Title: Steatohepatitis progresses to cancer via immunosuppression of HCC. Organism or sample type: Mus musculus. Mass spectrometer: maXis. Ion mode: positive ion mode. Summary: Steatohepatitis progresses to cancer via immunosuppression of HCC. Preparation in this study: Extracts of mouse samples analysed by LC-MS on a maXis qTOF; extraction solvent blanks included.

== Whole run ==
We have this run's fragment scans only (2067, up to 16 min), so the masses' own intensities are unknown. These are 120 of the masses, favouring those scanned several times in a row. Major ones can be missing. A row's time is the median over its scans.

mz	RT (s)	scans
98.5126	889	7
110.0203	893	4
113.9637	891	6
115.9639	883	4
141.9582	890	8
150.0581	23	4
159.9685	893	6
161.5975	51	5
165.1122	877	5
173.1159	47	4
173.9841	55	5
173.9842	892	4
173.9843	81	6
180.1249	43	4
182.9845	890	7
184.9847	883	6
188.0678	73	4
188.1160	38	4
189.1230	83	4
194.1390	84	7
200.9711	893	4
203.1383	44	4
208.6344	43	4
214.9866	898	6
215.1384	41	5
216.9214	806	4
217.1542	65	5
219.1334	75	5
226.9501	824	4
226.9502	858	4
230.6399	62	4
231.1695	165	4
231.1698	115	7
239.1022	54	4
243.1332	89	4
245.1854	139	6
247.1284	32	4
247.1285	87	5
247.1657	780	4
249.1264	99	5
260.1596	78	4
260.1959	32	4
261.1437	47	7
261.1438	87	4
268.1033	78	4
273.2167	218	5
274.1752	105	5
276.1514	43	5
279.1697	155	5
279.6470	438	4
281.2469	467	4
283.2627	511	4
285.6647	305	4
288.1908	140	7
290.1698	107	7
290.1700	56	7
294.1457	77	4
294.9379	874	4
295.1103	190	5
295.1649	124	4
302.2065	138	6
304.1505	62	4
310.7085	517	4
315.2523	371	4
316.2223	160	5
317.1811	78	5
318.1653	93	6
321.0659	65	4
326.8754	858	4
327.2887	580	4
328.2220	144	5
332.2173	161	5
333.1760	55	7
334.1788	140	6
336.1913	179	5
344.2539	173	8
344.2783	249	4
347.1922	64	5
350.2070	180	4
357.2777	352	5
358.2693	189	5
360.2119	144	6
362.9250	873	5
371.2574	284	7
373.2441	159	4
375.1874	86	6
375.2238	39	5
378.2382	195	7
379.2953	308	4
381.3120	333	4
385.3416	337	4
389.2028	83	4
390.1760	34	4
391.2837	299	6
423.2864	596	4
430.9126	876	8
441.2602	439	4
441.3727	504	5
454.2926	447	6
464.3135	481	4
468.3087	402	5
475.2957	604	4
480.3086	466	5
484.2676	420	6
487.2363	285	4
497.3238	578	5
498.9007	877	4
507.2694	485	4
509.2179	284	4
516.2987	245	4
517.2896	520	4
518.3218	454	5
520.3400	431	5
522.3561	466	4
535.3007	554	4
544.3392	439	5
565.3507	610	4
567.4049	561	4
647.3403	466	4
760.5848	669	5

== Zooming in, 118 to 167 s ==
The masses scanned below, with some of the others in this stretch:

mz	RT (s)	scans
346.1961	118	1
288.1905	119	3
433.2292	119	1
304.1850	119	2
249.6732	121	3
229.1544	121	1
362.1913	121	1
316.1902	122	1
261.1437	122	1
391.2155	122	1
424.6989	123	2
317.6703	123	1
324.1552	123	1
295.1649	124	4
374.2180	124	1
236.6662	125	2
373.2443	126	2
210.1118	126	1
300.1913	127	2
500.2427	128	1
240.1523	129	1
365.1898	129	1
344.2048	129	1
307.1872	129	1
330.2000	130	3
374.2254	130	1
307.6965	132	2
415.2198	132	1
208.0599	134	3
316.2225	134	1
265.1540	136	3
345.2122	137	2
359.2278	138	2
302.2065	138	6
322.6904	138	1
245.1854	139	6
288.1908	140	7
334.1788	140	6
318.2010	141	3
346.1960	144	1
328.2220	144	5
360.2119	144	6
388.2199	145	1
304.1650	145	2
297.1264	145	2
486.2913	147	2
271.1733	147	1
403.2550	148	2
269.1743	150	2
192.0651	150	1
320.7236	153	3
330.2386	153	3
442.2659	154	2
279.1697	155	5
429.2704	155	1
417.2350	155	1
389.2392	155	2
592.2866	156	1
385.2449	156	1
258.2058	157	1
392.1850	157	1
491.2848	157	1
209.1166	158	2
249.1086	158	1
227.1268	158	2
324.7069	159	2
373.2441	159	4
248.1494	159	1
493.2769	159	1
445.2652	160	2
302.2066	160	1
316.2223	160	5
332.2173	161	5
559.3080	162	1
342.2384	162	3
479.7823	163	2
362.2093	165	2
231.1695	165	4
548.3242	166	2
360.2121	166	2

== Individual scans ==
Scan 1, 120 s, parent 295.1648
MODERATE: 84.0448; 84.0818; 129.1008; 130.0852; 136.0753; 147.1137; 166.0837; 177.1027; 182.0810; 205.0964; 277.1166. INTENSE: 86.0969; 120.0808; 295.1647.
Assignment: Fragments: 120.0808 C8H10N+, 86.0969 C5H12N+. Likely H-Leu-Tyr-OH, CC(C)CC(N)C(=O)NC(Cc1ccc(O)cc1)C(=O)O or a close isomer (C15H22N2O4, [M+H]+). (p = 0.77).
Chance of each structure for C15H22N2O4 [M+H]+: H-Leu-Tyr-OH, CC(C)CC(N)C(=O)NC(Cc1ccc(O)cc1)C(=O)O (19%) | Ile-Tyr, CCC(C)C(N)C(=O)NC(Cc1ccc(O)cc1)C(=O)O (10%) | not listed (71%)

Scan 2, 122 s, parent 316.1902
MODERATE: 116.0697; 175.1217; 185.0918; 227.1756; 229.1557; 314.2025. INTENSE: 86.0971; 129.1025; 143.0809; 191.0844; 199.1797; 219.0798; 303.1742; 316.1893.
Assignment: Fragments: 116.0697 C5H10NO2+, 86.0971 C5H12N+. Best ion formula, uncertain: C19H26NO3+. Some main peaks are unassigned, so the spectrum may be mixed.

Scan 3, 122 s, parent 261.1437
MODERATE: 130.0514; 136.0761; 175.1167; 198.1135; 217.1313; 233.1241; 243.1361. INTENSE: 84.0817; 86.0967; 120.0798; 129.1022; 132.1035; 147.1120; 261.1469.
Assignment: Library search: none. No formula scored well. Precursor loses C5H8O4 to 129.1022. Small ions: 147.1120 C6H15N2O2+, 129.1022 C6H13N2O+, 86.0967 C5H12N+.

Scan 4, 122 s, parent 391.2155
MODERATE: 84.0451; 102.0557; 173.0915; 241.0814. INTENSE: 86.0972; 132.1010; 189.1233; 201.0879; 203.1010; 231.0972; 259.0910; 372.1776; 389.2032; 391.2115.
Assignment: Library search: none. No formula scored well. Small ions: 173.0915 C7H13N2O3+, 84.0451 C4H6NO+.

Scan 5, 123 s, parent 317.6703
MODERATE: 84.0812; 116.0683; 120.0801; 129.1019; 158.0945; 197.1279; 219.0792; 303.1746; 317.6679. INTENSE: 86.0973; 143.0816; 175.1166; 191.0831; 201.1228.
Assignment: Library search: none. No formula scored well. Small ions: 84.0812 C5H10N+.

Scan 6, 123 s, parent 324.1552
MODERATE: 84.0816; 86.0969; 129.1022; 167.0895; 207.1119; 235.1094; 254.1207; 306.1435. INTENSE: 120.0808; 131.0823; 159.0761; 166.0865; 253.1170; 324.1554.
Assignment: Assigned product ions: 253.1170 C12H17N2O4+, 166.0865 C9H12NO2+, 159.0761 C6H11N2O3+, 120.0808 C8H10N+. Likely Ala-Ser-Phe, CC(N)C(=O)NC(CO)C(=O)NC(Cc1ccccc1)C(=O)O or a close isomer (C15H21N3O5, [M+H]+). (p = 0.74)

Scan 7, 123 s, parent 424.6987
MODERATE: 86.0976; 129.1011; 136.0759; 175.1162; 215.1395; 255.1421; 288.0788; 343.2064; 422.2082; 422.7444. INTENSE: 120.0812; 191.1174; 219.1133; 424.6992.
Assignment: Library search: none. No formula scored well. Small ions: 136.0759 C8H10NO+, 120.0812 C8H10N+.

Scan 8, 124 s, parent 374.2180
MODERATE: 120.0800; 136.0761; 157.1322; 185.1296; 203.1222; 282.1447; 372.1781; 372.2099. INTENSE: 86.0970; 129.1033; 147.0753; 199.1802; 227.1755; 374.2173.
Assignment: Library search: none. No formula scored well. Small ions: 147.0753 C5H11N2O3+, 136.0761 C8H10NO+, 120.0800 C8H10N+, 86.0970 C5H12N+.

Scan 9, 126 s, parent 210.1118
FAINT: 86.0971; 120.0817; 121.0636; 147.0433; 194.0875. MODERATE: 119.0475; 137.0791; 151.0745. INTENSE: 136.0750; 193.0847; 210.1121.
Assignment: Losses: H3N (ammonia) to 193.0847, C3H6O2 (methyl acetate or propionic acid) to 136.0750. Marker ions: 136.0750 tyrosine immonium. C11H15NO3, seen as [M+H]+. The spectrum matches Tyrosine ethyl ester, CCOC(=O)C(N)Cc1ccc(O)cc1 (MSI level 2). No standard was run, so an isomer is possible.

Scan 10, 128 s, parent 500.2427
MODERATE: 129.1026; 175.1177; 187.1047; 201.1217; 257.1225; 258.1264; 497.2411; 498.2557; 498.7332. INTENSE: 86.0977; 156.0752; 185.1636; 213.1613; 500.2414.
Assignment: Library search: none. No formula scored well. Small ions: 129.1026 C6H13N2O+.

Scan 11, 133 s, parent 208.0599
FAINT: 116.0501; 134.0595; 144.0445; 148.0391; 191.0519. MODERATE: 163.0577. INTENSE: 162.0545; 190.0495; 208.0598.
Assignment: Peaks explained: 190.0495 C10H8NO3+, 162.0545 C9H8NO2+, 144.0445 C9H6NO+. Composition C10H10NO4+; not identified further. (p = 1.00)

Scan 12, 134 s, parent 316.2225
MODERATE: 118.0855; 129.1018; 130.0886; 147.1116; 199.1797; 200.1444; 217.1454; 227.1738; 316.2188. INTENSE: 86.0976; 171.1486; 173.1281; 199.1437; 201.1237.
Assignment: Peaks explained: 199.1437 C10H19N2O2+, 173.1281 C8H17N2O2+. Likely formula C15H29N3O4 ([M+H]+, ion C15H30N3O4+). (p = 0.95)

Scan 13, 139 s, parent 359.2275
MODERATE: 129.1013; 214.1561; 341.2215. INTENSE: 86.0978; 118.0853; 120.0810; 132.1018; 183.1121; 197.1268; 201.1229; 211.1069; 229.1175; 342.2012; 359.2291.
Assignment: Fragment formulas: 342.2012 C16H28N3O5+, 229.1175 C10H17N2O4+, 201.1229 C9H17N2O3+, 132.1018 C6H14NO2+. Likely formula C16H30N4O5 ([M+H]+, ion C16H31N4O5+). (p = 0.95)

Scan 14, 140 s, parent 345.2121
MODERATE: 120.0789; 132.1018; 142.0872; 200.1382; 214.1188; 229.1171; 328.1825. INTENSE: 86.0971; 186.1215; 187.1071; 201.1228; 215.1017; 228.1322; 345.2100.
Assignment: Fragment formulas: 215.1017 C9H15N2O4+, 187.1071 C8H15N2O3+. Likely formula C15H28N4O5 ([M+H]+, ion C15H29N4O5+). (p = 0.97)

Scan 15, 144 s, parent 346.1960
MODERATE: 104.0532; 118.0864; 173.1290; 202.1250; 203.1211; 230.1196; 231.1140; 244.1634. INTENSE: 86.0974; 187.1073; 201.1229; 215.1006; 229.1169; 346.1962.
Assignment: Fragment formulas: 229.1169 C10H17N2O4+, 201.1229 C9H17N2O3+, 187.1073 C8H15N2O3+. Likely formula C15H27N3O6 ([M+H]+, ion C15H28N3O6+). (p = 0.97)

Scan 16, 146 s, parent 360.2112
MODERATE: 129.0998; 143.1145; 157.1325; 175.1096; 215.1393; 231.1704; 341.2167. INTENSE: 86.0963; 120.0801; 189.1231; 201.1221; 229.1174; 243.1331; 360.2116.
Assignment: Fragments: 229.1174 C10H17N2O4+, 86.0963 C5H12N+. Likely formula C16H29N3O6 ([M+H]+, ion C16H30N3O6+). (p = 0.90)

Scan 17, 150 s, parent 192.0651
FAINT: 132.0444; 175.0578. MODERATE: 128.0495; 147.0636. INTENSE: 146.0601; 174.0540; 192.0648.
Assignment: Peaks explained: 174.0540 C10H8NO2+, 146.0601 C9H8NO+, 128.0495 C9H6N+. Composition C10H10NO3+; not identified further. (p = 1.00)

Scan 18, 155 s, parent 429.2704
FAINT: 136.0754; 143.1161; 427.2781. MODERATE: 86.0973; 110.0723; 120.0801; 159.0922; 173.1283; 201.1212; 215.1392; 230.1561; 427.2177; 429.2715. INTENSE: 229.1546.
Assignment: Assigned product ions: 229.1546 C11H21N2O3+, 215.1392 C10H19N2O3+, 173.1283 C8H17N2O2+. Likely formula C20H36N4O6 ([M+H]+, ion C20H37N4O6+). (p = 0.93)

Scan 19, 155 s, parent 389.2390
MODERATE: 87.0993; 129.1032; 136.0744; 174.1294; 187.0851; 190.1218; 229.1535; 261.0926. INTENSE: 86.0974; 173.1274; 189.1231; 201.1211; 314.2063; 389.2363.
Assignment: Assigned product ions: 314.2063 C15H28N3O4+, 229.1535 C11H21N2O3+, 190.1218 C12H16NO+, 189.1231 C8H17N2O3+, 173.1274 C8H17N2O2+. Likely formula C17H32N4O6 ([M+H]+, ion C17H33N4O6+). (p = 0.91).
Chance of each structure for C17H32N4O6 [M+H]+: CC(C)CC(NC(=O)C(N)CO)C(=O)NC(CC(C)C)C(=O)NCC(=O)O (in silico) (12%) | CCC(C)C(NC(=O)C(N)CO)C(=O)NC(CC(C)C)C(=O)NCC(=O)O (in silico) (3%) | not listed (85%)

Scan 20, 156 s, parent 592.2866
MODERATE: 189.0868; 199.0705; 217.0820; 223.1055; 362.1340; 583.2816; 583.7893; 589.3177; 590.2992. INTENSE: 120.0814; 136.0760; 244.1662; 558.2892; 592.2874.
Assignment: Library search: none. No formula scored well. Small ions: 136.0760 C8H10NO+, 120.0814 C8H10N+.

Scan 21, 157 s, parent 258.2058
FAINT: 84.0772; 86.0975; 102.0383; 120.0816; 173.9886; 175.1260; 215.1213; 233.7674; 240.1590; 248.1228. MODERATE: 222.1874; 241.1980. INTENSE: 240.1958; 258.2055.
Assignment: Likely formula C14H27NO3 ([M+H]+, ion C14H28NO3+). (p = 0.80)

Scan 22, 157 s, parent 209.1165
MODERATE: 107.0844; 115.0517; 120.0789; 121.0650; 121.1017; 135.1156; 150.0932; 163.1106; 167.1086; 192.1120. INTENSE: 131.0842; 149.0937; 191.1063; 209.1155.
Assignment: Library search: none. No formula scored well. Precursor loses H2O to 191.1063, CH2O2 to 163.1106, C2H2O3 to 135.1156. Small ions: 135.1156 C10H15+, 121.1017 C9H13+, 121.0650 C8H9O+, 107.0844 C8H11+.

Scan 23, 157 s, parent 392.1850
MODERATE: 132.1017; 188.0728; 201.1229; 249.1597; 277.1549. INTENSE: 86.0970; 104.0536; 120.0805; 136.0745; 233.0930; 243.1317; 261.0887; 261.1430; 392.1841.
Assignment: Assigned ions: 261.0887 C10H17N2O4S+, 120.0805 C8H10N+, 104.0536 C4H10NS+, 86.0970 C5H12N+. Best ion formula, uncertain: C16H30N3O6S+. (p = 0.57).
Chance of each structure for C16H29N3O6S [M+H]+: Met-Glu-Ile, CCC(C)C(NC(=O)C(CCC(=O)O)NC(=O)C(N)CCSC)C(=O)O (14%) | Met-Glu-Leu, CSCCC(N)C(=O)NC(CCC(=O)O)C(=O)NC(CC(C)C)C(=O)O (12%) | Glu-Met-Ile, CCC(C)C(NC(=O)C(CCSC)NC(=O)C(N)CCC(=O)O)C(=O)O (7%) | Glu-Met-Leu, CSCCC(NC(=O)C(N)CCC(=O)O)C(=O)NC(CC(C)C)C(=O)O (5%) | not listed (62%)

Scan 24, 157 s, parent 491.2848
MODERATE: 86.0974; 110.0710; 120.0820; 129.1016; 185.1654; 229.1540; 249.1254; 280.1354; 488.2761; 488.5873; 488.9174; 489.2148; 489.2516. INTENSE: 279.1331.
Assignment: Assigned product ions: 279.1331 C14H19N2O4+, 229.1540 C11H21N2O3+. Best ion formula, uncertain: C25H39N4O6+. (p = 0.81)

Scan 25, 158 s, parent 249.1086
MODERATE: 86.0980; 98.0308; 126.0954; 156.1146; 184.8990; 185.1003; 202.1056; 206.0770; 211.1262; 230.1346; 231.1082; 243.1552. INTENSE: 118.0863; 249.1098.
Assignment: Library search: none. No formula scored well. Small ions: 118.0863 C5H12NO2+.

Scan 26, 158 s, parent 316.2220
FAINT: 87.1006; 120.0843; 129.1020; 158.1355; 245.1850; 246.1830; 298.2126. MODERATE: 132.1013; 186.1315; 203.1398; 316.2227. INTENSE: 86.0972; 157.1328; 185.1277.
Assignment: Fragment formulas: 185.1277 C9H17N2O2+, 157.1328 C8H17N2O+. Likely formula C15H29N3O4 ([M+H]+, ion C15H30N3O4+). (p = 0.96)

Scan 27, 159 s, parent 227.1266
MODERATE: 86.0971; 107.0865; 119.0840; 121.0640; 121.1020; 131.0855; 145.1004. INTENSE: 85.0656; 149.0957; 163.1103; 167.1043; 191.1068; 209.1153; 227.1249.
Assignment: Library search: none. No formula scored well. Precursor loses H2O to 209.1153, 2 H2O to 191.1068, CH2O2 + H2O to 163.1103. Small ions: 86.0971 C5H12N+.

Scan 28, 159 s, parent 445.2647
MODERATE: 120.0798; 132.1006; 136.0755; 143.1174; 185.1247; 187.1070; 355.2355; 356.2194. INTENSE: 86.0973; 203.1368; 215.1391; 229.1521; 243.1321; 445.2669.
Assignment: Peaks explained: 243.1321 C11H19N2O4+, 215.1391 C10H19N2O3+, 120.0798 C8H10N+. Likely formula C20H36N4O7 ([M+H]+, ion C20H37N4O7+). (p = 0.85)

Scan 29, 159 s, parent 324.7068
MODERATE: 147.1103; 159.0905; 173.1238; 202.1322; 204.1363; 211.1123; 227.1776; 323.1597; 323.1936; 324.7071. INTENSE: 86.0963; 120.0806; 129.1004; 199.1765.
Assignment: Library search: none. No formula scored well. Small ions: 120.0806 C8H10N+, 86.0963 C5H12N+.

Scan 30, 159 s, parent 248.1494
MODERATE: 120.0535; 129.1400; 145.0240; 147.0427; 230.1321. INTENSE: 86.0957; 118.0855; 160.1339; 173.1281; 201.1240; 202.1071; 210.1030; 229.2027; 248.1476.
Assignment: Best ion formula, uncertain: C11H22NO5+. A better scan would help confirm this.

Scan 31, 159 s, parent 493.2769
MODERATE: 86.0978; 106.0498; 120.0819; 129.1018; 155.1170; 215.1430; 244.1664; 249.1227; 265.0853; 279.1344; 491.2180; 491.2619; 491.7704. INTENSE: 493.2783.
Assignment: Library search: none. No formula scored well. Small ions: 106.0498 C3H8NO3+.

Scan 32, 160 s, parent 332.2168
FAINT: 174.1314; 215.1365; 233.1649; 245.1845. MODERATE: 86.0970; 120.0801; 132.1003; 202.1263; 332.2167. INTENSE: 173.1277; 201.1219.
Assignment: Peaks explained: 245.1845 C12H25N2O3+, 201.1219 C9H17N2O3+, 173.1277 C8H17N2O2+, 120.0801 C8H10N+, 86.0970 C5H12N+. Likely formula C15H29N3O5 ([M+H]+, ion C15H30N3O5+). (p = 0.99). Likely class: Carboxylic acids and derivatives.
Chance of each structure for C15H29N3O5 [M+H]+: Ser-Leu-Leu, CC(C)CC(NC(=O)C(CC(C)C)NC(=O)C(N)CO)C(=O)O (23%) | Ser-Leu-Ile, CCC(C)C(NC(=O)C(CC(C)C)NC(=O)C(N)CO)C(=O)O (9%) | Ser-Ile-Leu, CCC(C)C(NC(=O)C(N)CO)C(=O)NC(CC(C)C)C(=O)O (7%) | Ser-Ile-Ile, CCC(C)C(NC(=O)C(NC(=O)C(N)CO)C(C)CC)C(=O)O (5%) | not listed (56%)

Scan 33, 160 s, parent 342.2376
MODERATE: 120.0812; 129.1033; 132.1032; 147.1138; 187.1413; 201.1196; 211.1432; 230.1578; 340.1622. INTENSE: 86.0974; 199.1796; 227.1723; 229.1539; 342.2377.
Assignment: Composition C17H32N3O4+; not identified further. A better scan would help confirm this.

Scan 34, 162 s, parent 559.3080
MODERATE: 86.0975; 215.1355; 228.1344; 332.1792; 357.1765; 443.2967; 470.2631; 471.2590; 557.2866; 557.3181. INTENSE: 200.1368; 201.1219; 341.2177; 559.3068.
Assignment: Likely formula C24H42N6O9 ([M+H]+, ion C24H43N6O9+). A better scan would help confirm this. (p = 0.74)

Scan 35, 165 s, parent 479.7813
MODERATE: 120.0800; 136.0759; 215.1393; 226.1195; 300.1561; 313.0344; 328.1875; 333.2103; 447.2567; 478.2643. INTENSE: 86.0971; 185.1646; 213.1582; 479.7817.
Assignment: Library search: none. No formula scored well. Small ions: 136.0759 C8H10NO+, 120.0800 C8H10N+, 86.0971 C5H12N+.

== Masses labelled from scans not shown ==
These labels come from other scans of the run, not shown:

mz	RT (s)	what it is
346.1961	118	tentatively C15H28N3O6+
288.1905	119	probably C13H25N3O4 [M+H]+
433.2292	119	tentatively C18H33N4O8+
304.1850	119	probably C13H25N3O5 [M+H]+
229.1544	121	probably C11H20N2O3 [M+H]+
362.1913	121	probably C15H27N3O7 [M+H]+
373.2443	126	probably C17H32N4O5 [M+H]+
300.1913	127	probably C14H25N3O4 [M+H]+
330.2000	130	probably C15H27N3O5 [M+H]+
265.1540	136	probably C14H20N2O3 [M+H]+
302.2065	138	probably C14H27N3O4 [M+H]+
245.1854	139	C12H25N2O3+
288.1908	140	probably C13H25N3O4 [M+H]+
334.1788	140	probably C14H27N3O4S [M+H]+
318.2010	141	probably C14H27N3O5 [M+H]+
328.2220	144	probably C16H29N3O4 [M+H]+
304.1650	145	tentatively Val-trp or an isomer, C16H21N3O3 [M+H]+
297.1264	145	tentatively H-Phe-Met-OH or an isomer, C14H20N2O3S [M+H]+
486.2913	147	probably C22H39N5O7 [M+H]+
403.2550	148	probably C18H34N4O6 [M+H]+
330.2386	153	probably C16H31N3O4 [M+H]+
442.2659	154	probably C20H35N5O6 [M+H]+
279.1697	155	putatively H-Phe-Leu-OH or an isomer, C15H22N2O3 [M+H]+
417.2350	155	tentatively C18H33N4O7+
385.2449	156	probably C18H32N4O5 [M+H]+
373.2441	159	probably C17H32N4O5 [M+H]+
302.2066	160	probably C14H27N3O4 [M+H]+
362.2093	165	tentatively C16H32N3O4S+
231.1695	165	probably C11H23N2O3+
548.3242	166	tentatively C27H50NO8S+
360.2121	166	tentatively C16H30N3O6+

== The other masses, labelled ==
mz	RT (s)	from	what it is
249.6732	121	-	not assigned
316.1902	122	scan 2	tentatively C19H26NO3+ (the spectrum may be mixed)
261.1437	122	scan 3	not assigned
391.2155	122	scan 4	not assigned
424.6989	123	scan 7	not assigned
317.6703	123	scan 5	not assigned
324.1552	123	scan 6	likely Ala-Ser-Phe or an isomer, C15H21N3O5 [M+H]+
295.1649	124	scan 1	likely H-Leu-Tyr-OH or an isomer, C15H22N2O4 [M+H]+
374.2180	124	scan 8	not assigned
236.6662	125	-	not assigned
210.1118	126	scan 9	putatively Tyrosine ethyl ester, C11H15NO3 [M+H]+
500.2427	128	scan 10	not assigned
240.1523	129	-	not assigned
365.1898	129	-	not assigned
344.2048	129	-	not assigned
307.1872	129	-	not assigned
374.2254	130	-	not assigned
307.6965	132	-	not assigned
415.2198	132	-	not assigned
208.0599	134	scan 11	C10H10NO4+
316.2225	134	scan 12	probably C15H29N3O4 [M+H]+
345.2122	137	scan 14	probably C15H28N4O5 [M+H]+
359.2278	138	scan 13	probably C16H30N4O5 [M+H]+
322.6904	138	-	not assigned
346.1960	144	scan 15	probably C15H27N3O6 [M+H]+
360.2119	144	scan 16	probably C16H29N3O6 [M+H]+
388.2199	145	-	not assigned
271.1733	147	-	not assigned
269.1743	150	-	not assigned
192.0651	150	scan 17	C10H10NO3+
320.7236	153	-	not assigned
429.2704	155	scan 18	probably C20H36N4O6 [M+H]+
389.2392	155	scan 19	probably C17H32N4O6 [M+H]+
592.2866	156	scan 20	not assigned
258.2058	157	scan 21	probably C14H27NO3 [M+H]+
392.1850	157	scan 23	tentatively C16H30N3O6S+
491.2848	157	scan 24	tentatively C25H39N4O6+
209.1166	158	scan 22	not assigned
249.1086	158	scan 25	not assigned
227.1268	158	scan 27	not assigned
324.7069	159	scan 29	not assigned
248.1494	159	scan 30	tentatively C11H22NO5+
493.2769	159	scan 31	not assigned
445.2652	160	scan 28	probably C20H36N4O7 [M+H]+
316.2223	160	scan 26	probably C15H29N3O4 [M+H]+
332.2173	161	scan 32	probably C15H29N3O5 [M+H]+
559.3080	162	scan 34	probably C24H42N6O9 [M+H]+
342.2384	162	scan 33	probably C17H32N3O4+
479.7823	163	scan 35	not assigned